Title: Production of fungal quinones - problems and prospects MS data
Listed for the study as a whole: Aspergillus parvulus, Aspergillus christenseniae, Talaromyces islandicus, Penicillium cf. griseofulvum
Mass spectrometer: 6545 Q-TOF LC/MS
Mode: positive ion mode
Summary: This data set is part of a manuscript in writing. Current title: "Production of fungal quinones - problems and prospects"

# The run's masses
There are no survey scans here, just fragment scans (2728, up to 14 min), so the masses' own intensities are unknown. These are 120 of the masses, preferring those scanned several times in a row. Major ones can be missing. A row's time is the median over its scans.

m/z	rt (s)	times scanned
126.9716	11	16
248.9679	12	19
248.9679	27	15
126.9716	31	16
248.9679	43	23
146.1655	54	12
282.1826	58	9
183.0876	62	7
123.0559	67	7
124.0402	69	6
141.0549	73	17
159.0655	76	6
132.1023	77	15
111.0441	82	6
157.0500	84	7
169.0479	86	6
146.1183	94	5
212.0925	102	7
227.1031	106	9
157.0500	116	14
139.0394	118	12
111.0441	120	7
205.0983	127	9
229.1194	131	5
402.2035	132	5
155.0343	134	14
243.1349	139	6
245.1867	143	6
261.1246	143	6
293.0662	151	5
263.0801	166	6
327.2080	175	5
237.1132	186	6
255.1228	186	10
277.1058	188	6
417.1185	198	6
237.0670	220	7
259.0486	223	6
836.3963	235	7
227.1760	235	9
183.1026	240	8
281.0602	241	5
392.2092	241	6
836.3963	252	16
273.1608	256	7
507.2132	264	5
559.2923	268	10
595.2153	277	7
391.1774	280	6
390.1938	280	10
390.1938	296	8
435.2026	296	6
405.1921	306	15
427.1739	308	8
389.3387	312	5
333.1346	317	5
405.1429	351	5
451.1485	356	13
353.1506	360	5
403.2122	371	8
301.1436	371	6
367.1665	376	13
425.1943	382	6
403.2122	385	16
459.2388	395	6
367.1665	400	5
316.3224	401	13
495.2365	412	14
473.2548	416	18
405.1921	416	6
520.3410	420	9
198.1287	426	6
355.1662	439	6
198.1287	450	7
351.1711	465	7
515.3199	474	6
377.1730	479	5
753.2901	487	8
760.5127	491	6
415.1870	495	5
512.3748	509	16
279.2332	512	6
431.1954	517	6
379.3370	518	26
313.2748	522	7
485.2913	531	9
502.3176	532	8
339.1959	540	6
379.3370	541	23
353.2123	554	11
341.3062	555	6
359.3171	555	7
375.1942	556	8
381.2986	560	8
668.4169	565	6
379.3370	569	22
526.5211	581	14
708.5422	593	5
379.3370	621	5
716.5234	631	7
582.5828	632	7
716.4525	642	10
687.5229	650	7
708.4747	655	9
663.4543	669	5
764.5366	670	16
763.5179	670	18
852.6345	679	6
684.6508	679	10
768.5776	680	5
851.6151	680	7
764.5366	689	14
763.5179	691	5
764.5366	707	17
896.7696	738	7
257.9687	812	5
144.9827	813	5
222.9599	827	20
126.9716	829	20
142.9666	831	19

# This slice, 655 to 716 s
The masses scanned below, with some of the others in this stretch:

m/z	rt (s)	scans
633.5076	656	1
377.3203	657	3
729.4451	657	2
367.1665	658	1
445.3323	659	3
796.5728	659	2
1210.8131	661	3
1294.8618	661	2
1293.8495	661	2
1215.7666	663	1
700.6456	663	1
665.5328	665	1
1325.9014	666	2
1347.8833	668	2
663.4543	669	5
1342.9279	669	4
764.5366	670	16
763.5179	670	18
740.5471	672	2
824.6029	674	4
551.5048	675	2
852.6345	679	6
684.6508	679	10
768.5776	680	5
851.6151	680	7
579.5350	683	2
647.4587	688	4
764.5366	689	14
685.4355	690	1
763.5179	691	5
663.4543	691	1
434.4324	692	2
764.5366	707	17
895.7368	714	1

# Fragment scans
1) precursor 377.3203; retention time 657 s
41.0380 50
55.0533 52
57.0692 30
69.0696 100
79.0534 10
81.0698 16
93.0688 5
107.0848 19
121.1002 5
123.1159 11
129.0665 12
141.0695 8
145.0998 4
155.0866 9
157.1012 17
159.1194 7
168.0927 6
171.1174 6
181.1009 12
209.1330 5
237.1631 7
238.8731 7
Composition C28H41+; not identified further. A better scan would help confirm this. Estimated probability 0.93.
Candidates for C28H44O2 [M+H-2H2O]+, with the chance of each:
- 5,6-Epoxyergosterol, CC(C)C(C)C=CC(C)C1CCC2C3=CC4OC45CC(O)CCC5(C)C3CCC21C (18%)
- 1alpha-hydroxyvitamin D2, C=C1C(=CC=C2CCCC3(C)C2CCC3C(C)C=CC(C)C(C)C)CC(O)CC1O (13%)
- CC(C)C(C)C=CC(C)C1CC=C2C3=C(CCC21C)C1(C)CCC(O)CC1(O)CC3 (in silico) (4%)
- other (65%)
Fragment ions:
- 237.1631: C18H21+
- 209.1330: C16H17+
- 181.1009: C14H13+
- 171.1174: C13H15+
- 157.1012: C12H13+
- 145.0998: C11H13+
- 141.0695: C11H9+
- 123.1159: C9H15+
- 121.1002: C9H13+
- 107.0848: C8H11+
- 93.0688: C7H9+
- 81.0698: C6H9+
- 79.0534: C6H7+
- 69.0696: C5H9+
- 57.0692: C4H9+
- 55.0533: C4H7+
- 41.0380: C3H5+

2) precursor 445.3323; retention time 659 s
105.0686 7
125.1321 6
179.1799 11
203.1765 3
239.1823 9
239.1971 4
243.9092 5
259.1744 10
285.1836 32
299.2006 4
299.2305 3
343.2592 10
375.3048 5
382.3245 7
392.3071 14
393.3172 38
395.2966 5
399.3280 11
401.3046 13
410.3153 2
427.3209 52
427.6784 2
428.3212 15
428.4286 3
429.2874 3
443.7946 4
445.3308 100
Ion formula probably C28H45O4+. A better scan would help confirm this. Estimated probability 0.86.
Candidates for C28H44O4 [M+H]+, with the chance of each:
- CC(C)C(C)C=CC(C)C1CCC2C3=CC(O)C45CC(O)CCC4(C)C3(CCC21C)OO5 (12%)
- other (88%)
Fragment ions:
- 445.3308: C28H45O4+ precursor
- 427.3209: C28H43O3+
- 401.3046: C26H41O3+
- 392.3071: C28H40O+•
- 299.2006: C20H27O2+
- 285.1836: C19H25O2+
- 179.1799: C13H23+
- 125.1321: C9H17+
- 105.0686: C8H9+

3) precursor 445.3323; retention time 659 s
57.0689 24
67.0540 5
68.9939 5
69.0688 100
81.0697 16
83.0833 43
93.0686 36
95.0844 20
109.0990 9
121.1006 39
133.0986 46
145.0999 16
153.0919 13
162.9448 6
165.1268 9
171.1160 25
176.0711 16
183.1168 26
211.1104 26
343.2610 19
Ion formula probably C28H45O4+. Estimated probability 0.61.
Candidates for C28H44O4 [M+H]+, with the chance of each:
- CC(C)C(C)C=CC(C)C1CCC2C3=CC(O)C45CC(O)CCC4(C)C3(CCC21C)OO5 (14%)
- C=C(CCC(C)C1CCC2C3C(=O)C4OC45CC(O)CCC5(CO)C3CCC12C)C(C)C (3%)
- other (83%)
Fragment ions:
- 343.2610: C23H35O2+
- 211.1104: C15H15O+
- 183.1168: C14H15+
- 171.1160: C13H15+
- 165.1268: C11H17O+
- 145.0999: C11H13+
- 121.1006: C9H13+
- 95.0844: C7H11+
- 93.0686: C7H9+
- 81.0697: C6H9+
- 69.0688: C5H9+
- 67.0540: C5H7+
- 57.0689: C4H9+

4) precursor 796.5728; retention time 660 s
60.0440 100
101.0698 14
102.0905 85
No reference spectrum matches. Formula: undetermined. By mass alone: 101.0698 C4H9N2O+, 60.0440 C2H6NO+.

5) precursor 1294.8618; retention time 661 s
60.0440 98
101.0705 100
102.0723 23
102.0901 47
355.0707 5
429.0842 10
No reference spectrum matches. Formula: undetermined. By mass alone: 101.0705 C4H9N2O+, 60.0440 C2H6NO+.

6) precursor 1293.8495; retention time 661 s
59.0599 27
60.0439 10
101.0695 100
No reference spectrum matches. Formula: undetermined. By mass alone: 101.0695 C4H9N2O+, 60.0439 C2H6NO+, 59.0599 C2H7N2+.

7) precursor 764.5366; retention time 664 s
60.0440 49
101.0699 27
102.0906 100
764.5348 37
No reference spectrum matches. Formula: undetermined. By mass alone: 101.0699 C4H9N2O+, 60.0440 C2H6NO+.

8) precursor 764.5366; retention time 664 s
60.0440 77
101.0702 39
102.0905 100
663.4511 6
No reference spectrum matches. Formula: undetermined. By mass alone: 101.0702 C4H9N2O+, 60.0440 C2H6NO+.

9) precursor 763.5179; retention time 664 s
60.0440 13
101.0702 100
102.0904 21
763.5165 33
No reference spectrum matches. Formula: undetermined. By mass alone: 101.0702 C4H9N2O+, 60.0440 C2H6NO+.

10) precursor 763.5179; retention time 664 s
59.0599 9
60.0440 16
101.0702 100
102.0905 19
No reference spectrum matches. Formula: undetermined. By mass alone: 101.0702 C4H9N2O+, 60.0440 C2H6NO+, 59.0599 C2H7N2+.

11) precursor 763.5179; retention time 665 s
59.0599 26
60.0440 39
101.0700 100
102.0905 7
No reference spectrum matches. Formula: undetermined. By mass alone: 101.0700 C4H9N2O+, 60.0440 C2H6NO+, 59.0599 C2H7N2+.

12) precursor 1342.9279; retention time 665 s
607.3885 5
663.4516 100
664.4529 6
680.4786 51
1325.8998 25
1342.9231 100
Composition C84H130NO8P2+; not identified further. This ion alone may not settle the call. Some main peaks are unassigned, so the spectrum may be mixed.

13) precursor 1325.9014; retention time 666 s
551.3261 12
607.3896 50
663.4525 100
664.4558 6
Composition C84H127O8P2+; not identified further. This ion alone may not settle the call. Some main peaks are unassigned, so the spectrum may be mixed.

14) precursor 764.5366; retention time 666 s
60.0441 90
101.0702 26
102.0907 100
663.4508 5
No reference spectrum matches. Formula: undetermined. By mass alone: 101.0702 C4H9N2O+, 60.0441 C2H6NO+.

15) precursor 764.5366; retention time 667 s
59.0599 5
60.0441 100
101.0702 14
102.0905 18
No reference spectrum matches. Formula: undetermined. By mass alone: 101.0702 C4H9N2O+, 60.0441 C2H6NO+.

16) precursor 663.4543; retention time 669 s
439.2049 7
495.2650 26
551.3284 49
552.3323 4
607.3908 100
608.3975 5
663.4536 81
Level 3: C42H63O4P | [M+H]+ | Tris(2,4-di-tert-butylphenyl)phosphate or isomer | c1cc(OP(=O)(Oc2ccc(C(C)(C)C)cc2C(C)(C)C)Oc2ccc(C(C)(C)C)cc2C(C)(C)C)c(C(C)(C)C)cc1C(C)(C)C.
Fragment ions:
- 663.4536: C42H64O4P+ precursor
- 607.3908: C38H56O4P+
- 551.3284: C34H48O4P+
- 495.2650: C30H40O4P+

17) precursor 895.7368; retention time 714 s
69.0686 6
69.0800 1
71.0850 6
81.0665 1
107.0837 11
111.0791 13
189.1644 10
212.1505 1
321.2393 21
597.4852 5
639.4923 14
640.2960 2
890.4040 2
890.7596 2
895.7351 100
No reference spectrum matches. Formula: undetermined. By mass alone: 71.0850 C5H11+, 69.0686 C5H9+.

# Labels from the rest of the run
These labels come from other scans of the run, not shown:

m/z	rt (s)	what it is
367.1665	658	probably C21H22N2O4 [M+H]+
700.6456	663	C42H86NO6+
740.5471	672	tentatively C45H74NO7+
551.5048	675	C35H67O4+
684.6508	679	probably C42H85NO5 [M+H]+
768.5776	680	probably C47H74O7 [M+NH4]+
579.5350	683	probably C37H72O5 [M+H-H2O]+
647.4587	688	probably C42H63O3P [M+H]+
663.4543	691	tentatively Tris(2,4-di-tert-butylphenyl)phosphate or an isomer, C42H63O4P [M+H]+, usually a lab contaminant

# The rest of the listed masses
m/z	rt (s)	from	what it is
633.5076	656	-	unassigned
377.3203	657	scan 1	probably C28H41+
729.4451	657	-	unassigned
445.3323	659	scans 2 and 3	tentatively C28H45O4+
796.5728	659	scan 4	unassigned
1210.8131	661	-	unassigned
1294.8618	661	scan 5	unassigned
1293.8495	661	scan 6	unassigned
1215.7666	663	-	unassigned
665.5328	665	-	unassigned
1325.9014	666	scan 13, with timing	probably [2M+H]+ of the molecule that gives 663.4543 (tentatively Tris(2,4-di-tert-butylphenyl)phosphate or an isomer), usually a lab contaminant
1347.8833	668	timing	probably [2M+Na]+ of the molecule that gives 663.4543 (tentatively Tris(2,4-di-tert-butylphenyl)phosphate or an isomer), usually a lab contaminant
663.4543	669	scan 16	tentatively Tris(2,4-di-tert-butylphenyl)phosphate or an isomer, C42H63O4P [M+H]+, usually a lab contaminant
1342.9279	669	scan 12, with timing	probably [2M+NH4]+ of the molecule that gives 663.4543 (tentatively Tris(2,4-di-tert-butylphenyl)phosphate or an isomer), usually a lab contaminant
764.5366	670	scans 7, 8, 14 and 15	unassigned
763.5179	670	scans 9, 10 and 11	unassigned
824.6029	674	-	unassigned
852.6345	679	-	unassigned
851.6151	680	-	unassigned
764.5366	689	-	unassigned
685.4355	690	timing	probably [M+Na]+ of the molecule that gives 663.4543 (tentatively Tris(2,4-di-tert-butylphenyl)phosphate or an isomer), usually a lab contaminant
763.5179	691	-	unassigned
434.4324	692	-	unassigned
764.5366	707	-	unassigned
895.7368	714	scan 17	unassigned

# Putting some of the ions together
- At 669 s, 4 masses probably come from one molecule, tentatively Tris(2,4-di-tert-butylphenyl)phosphate or an isomer (C42H63O4P), usually a lab contaminant: 663.4543 [M+H]+, 1325.9014 [2M+H]+, 1347.8833 [2M+Na]+ and 1342.9279 [2M+NH4]+.
- At 691 s, 2 masses probably come from one molecule, tentatively Tris(2,4-di-tert-butylphenyl)phosphate or an isomer (C42H63O4P), usually a lab contaminant: 663.4543 [M+H]+ and 685.4355 [M+Na]+.